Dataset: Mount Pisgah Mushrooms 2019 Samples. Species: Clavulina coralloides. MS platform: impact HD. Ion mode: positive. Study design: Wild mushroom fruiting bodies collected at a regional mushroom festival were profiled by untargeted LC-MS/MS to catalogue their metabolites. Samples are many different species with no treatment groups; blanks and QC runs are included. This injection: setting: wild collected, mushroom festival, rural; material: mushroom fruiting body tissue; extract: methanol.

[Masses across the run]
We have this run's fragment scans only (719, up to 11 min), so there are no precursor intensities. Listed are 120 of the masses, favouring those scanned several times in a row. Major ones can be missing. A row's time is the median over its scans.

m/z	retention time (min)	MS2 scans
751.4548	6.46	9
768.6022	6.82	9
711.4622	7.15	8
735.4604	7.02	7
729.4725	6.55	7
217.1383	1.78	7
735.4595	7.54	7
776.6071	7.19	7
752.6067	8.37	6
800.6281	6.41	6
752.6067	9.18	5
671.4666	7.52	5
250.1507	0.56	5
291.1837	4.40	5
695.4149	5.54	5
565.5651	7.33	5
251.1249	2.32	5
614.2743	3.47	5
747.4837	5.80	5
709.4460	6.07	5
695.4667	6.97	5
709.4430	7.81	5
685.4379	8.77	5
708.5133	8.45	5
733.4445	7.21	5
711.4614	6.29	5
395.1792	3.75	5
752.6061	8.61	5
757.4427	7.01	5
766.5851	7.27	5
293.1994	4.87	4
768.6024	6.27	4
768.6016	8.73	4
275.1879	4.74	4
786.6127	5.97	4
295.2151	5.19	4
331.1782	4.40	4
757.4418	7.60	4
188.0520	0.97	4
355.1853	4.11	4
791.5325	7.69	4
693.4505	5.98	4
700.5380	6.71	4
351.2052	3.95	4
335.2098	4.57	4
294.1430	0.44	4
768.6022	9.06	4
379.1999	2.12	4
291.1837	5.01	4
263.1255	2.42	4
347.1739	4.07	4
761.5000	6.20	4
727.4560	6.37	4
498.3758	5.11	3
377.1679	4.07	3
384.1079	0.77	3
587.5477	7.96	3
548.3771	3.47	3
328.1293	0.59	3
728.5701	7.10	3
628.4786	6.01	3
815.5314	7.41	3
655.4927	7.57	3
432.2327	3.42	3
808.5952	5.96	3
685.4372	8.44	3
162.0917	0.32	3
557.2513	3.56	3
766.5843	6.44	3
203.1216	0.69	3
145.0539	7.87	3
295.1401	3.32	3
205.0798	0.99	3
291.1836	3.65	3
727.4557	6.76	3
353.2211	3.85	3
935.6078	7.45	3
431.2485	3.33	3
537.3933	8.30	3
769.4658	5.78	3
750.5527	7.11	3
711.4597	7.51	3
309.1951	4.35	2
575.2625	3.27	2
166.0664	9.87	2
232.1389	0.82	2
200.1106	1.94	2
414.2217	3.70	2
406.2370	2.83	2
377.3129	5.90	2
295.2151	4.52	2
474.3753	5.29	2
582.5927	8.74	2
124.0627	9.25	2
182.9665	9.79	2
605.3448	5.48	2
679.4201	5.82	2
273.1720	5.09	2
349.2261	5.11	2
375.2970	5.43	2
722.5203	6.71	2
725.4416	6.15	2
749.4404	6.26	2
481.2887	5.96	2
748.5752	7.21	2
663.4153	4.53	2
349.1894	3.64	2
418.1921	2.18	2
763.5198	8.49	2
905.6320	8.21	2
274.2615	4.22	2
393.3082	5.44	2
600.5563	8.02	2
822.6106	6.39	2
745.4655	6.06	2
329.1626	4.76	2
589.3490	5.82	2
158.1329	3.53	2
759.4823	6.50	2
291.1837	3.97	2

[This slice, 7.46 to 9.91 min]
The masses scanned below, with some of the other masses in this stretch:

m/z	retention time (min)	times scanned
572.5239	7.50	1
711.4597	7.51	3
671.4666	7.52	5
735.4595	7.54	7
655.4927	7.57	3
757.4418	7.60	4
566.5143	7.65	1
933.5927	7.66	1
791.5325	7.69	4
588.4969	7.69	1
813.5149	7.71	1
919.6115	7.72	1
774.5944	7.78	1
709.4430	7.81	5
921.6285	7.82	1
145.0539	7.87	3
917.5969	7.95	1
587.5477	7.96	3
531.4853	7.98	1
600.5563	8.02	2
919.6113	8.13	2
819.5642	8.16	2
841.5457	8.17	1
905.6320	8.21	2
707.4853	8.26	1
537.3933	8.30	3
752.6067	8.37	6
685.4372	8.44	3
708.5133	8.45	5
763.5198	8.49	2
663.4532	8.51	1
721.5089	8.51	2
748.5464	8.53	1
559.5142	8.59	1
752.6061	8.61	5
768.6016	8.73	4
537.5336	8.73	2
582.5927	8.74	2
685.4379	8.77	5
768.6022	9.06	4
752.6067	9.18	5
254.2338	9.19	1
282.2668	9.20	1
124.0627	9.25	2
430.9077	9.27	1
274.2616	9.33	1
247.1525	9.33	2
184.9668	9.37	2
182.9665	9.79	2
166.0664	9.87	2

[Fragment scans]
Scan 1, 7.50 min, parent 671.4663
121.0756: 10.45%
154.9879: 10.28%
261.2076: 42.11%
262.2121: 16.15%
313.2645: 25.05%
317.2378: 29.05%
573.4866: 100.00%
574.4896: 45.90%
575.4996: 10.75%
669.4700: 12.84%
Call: Ion C37H68O8P+, likely [M+H]+ of C37H67O8P; structure open. Likely class: Glycerophospholipids.

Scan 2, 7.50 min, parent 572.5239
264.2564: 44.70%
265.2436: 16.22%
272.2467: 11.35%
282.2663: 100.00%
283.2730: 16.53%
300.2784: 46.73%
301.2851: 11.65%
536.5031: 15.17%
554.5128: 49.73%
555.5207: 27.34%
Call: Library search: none. No confident formula. Precursor loses H2O to 554.5128, 2 H2O to 536.5031.

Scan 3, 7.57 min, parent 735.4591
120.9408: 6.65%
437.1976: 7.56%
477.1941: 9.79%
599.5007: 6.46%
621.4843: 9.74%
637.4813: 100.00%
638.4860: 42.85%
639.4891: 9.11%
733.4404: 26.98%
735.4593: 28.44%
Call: Peaks explained: 637.4813 C39H66NaO5+, 599.5007 C37H68NaO4+. Tentatively the lipid PA 36:4;O (C39H69O9P, [M+Na]+).

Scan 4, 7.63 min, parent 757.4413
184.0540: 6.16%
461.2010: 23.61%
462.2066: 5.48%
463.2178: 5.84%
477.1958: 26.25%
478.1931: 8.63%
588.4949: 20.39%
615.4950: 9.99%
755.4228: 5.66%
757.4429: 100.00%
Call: Appears at about the same time as scan 3, and together they fit one molecule, C39H69O9P, as [M+Na]+ there and [M+2Na-H]+ here. Going by this scan only: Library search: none. No confident formula.

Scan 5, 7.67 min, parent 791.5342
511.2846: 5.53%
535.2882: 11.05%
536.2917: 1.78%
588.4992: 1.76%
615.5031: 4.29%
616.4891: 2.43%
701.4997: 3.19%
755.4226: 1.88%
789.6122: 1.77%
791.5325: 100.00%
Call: Tentative composition C45H75O11+. This ion alone may not settle the call.

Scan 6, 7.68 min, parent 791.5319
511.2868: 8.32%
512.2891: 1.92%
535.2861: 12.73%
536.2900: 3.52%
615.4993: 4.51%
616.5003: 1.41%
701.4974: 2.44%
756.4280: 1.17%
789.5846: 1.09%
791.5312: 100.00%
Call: Tentative composition C45H75O11+. This ion alone may not settle the call.

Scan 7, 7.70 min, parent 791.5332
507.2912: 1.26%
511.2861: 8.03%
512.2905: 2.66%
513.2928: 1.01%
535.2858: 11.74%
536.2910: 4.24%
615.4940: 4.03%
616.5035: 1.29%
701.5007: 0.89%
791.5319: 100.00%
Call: Tentative composition C45H75O11+. This ion alone may not settle the call.

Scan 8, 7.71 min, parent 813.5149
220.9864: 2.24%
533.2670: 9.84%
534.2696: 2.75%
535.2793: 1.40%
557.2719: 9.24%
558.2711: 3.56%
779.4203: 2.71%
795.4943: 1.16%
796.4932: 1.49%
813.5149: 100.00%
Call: Tentative composition C45H74NaO11+. A better scan would help confirm this.

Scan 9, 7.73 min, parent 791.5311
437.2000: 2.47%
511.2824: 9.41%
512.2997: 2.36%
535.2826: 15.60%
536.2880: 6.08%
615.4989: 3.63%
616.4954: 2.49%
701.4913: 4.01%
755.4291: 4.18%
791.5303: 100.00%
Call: Tentative composition C45H75O11+. This ion alone may not settle the call.

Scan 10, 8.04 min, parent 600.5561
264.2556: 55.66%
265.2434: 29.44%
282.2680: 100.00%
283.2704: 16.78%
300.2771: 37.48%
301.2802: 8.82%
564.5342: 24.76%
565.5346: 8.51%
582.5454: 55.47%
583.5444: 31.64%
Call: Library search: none. No confident formula. Precursor loses H2O to 582.5454, 2 H2O to 564.5342.

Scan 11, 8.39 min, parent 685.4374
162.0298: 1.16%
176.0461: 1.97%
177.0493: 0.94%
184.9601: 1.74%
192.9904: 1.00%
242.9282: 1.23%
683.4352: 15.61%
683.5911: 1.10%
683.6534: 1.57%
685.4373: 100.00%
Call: Tentative composition C42H63NaO4P+. This ion alone may not settle the call.

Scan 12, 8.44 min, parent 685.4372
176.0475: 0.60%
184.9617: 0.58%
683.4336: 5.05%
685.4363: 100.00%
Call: The ion is C42H63NaO4P+. This ion alone may not settle the call.

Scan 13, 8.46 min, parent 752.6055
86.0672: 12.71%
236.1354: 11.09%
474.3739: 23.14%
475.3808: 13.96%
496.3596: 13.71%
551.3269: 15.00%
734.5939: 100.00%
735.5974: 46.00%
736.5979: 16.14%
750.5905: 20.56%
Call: Tentative composition C44H82NO8+. This spectrum alone may not be enough to confirm it.

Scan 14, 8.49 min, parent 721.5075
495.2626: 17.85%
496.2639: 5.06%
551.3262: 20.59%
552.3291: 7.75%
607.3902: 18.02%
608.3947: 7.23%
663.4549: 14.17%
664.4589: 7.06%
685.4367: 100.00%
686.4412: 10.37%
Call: Tentative composition C44H70N2O4P+. This ion alone may not settle the call. Much of the strong signal is not assigned to this ion.

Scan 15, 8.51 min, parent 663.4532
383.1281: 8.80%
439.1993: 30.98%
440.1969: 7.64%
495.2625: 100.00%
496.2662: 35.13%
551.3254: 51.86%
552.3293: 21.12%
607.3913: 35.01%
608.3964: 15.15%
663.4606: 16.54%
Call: Tentative composition C42H64O4P+. This ion alone may not settle the call.

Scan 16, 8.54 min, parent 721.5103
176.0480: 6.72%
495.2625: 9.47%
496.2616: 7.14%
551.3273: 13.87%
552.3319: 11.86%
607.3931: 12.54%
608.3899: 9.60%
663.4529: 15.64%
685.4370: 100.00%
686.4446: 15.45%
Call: Tentative composition C44H70N2O4P+. This ion alone may not settle the call. Much of the strong signal is not assigned to this ion.

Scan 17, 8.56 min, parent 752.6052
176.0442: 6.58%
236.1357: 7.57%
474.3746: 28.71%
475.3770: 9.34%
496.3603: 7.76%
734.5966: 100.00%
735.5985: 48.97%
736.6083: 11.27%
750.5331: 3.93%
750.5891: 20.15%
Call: Tentative composition C44H82NO8+. This spectrum alone may not be enough to confirm it.

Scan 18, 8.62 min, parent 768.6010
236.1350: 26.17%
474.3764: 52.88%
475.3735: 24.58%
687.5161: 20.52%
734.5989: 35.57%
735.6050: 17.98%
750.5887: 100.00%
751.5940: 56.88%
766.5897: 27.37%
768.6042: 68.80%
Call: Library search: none. No confident formula. Precursor loses H2O to 750.5887.

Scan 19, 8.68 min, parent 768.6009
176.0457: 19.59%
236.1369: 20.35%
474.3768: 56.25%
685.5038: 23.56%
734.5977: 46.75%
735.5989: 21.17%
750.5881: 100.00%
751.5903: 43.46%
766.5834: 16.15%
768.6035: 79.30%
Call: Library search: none. No confident formula. Precursor loses H2O to 750.5881.

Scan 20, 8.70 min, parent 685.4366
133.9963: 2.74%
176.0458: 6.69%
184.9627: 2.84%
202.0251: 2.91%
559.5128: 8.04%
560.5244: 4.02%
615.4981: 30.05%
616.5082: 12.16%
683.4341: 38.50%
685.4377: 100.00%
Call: Tentative composition C42H63NaO4P+. This ion alone may not settle the call.

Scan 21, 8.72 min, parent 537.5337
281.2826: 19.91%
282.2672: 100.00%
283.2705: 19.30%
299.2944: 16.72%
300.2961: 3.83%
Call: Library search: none. Formula candidates: C34H69N2O2+ 0.12.

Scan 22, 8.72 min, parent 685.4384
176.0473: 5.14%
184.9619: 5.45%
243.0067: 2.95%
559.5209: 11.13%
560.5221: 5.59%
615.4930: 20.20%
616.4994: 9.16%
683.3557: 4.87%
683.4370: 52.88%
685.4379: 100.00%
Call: Tentative composition C42H63NaO4P+. This ion alone may not settle the call.

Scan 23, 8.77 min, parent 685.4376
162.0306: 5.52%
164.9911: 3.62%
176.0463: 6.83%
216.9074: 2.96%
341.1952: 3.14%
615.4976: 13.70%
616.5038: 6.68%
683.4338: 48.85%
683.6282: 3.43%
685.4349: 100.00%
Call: Tentative composition C42H63NaO4P+. This ion alone may not settle the call.

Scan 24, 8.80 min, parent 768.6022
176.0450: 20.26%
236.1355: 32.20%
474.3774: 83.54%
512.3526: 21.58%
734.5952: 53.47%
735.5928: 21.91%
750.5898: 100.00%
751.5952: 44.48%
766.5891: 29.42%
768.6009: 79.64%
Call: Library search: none. No confident formula. Precursor loses H2O to 750.5898.

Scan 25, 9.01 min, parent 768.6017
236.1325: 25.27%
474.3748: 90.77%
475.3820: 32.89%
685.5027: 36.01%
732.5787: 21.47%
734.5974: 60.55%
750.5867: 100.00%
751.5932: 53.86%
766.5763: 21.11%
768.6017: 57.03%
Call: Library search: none. No confident formula. Precursor loses H2O to 750.5867, 2 H2O to 732.5787.

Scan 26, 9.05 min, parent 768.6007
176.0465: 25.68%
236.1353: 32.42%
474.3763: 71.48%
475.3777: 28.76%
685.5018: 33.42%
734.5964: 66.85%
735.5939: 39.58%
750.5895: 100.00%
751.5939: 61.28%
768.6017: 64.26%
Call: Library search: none. No confident formula. Precursor loses H2O to 750.5895.

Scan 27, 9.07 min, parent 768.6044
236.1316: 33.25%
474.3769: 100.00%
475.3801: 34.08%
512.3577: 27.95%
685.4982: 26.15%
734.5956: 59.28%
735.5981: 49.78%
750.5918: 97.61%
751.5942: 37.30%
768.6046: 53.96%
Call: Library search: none. No confident formula. Precursor loses H2O to 750.5918.

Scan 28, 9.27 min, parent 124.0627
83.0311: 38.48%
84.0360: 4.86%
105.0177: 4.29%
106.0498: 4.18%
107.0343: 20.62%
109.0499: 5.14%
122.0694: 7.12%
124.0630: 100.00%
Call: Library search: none. No confident formula.

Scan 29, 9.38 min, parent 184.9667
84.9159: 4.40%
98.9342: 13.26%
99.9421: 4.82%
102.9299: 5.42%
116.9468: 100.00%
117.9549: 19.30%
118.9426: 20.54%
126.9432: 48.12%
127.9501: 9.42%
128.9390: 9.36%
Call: Likely inorganic or metal-containing ion.

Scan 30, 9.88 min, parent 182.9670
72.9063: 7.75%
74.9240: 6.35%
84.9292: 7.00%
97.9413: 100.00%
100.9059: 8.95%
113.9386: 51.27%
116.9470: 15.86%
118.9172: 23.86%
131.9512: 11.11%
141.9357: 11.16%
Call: Likely inorganic or metal-containing ion.

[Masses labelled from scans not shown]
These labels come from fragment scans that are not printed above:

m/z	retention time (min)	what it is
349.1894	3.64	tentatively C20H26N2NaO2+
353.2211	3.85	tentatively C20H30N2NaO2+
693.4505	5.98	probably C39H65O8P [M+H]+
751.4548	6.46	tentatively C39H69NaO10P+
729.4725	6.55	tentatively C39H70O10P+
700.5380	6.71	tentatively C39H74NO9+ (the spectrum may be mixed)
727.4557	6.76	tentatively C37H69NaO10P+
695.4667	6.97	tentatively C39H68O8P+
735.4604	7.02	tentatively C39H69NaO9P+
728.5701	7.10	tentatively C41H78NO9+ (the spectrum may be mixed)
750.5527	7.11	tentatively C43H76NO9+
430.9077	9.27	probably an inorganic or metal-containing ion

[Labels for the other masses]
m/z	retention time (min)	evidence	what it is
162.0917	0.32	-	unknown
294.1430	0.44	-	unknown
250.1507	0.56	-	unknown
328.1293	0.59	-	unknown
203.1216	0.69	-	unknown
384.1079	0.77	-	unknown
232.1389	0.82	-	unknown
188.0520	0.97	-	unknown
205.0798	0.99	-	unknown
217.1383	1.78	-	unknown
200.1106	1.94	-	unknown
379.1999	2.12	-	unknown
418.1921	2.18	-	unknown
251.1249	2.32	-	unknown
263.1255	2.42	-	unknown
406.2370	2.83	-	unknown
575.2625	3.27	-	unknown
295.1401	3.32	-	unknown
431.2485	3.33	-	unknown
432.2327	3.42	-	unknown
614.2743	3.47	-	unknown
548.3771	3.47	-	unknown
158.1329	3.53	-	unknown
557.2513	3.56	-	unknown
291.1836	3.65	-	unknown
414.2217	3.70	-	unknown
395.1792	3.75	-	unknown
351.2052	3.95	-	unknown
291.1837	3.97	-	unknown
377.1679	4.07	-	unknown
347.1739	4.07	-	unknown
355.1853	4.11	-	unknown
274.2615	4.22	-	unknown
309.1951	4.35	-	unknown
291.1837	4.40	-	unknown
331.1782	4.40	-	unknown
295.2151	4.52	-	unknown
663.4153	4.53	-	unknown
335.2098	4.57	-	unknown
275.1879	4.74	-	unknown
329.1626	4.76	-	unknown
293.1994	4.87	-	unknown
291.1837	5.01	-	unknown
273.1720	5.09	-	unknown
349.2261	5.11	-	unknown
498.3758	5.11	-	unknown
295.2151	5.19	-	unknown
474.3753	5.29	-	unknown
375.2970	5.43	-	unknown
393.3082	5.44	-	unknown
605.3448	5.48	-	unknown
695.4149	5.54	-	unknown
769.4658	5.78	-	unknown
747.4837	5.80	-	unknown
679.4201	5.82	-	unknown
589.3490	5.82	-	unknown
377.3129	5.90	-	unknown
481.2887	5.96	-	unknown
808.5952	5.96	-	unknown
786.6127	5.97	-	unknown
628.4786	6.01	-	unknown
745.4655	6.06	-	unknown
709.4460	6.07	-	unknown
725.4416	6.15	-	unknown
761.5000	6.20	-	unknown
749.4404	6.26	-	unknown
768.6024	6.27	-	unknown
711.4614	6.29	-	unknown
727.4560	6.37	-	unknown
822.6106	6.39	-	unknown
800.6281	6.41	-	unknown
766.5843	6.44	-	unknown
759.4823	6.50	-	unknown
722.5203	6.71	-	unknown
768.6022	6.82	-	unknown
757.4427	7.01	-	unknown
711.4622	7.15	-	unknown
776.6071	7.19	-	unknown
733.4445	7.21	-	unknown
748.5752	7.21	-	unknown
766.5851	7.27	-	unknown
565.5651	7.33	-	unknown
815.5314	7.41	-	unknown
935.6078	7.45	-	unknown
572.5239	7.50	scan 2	unknown
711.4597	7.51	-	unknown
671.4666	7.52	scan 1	probably C37H67O8P [M+H]+
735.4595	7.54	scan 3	tentatively PA 36:4;O, C39H69O9P [M+Na]+
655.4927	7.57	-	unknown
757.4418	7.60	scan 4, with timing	probably [M+2Na-H]+ of the molecule that gives 735.4595 (tentatively PA 36:4;O)
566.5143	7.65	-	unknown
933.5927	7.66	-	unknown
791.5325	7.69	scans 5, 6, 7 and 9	tentatively C45H75O11+
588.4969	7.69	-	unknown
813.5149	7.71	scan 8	tentatively C45H74NaO11+
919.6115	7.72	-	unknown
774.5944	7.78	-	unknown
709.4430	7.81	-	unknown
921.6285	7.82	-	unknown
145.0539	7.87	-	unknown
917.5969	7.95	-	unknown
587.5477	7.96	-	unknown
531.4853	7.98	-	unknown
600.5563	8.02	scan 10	unknown
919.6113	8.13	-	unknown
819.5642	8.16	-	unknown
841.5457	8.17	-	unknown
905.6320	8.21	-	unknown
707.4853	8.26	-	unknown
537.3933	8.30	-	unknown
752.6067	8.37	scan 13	tentatively C44H82NO8+
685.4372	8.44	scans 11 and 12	tentatively C42H63NaO4P+
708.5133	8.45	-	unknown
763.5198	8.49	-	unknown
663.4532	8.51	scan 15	tentatively C42H64O4P+
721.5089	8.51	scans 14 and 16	tentatively C44H70N2O4P+ (the spectrum may be mixed)
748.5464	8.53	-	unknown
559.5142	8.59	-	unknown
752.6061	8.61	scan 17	tentatively C44H82NO8+
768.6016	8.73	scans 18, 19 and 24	unknown
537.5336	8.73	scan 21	unknown
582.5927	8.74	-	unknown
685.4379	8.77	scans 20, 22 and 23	tentatively C42H63NaO4P+
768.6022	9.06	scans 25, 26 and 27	unknown
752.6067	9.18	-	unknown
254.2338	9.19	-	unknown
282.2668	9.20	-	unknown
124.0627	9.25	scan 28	unknown
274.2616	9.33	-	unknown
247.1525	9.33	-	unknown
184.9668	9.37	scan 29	probably an inorganic or metal-containing ion
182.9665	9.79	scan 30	probably an inorganic or metal-containing ion
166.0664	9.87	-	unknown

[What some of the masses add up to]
- At 7.54 min, 2 masses probably come from one molecule, tentatively PA 36:4;O (C39H69O9P): 735.4595 [M+Na]+ and 757.4418 [M+2Na-H]+.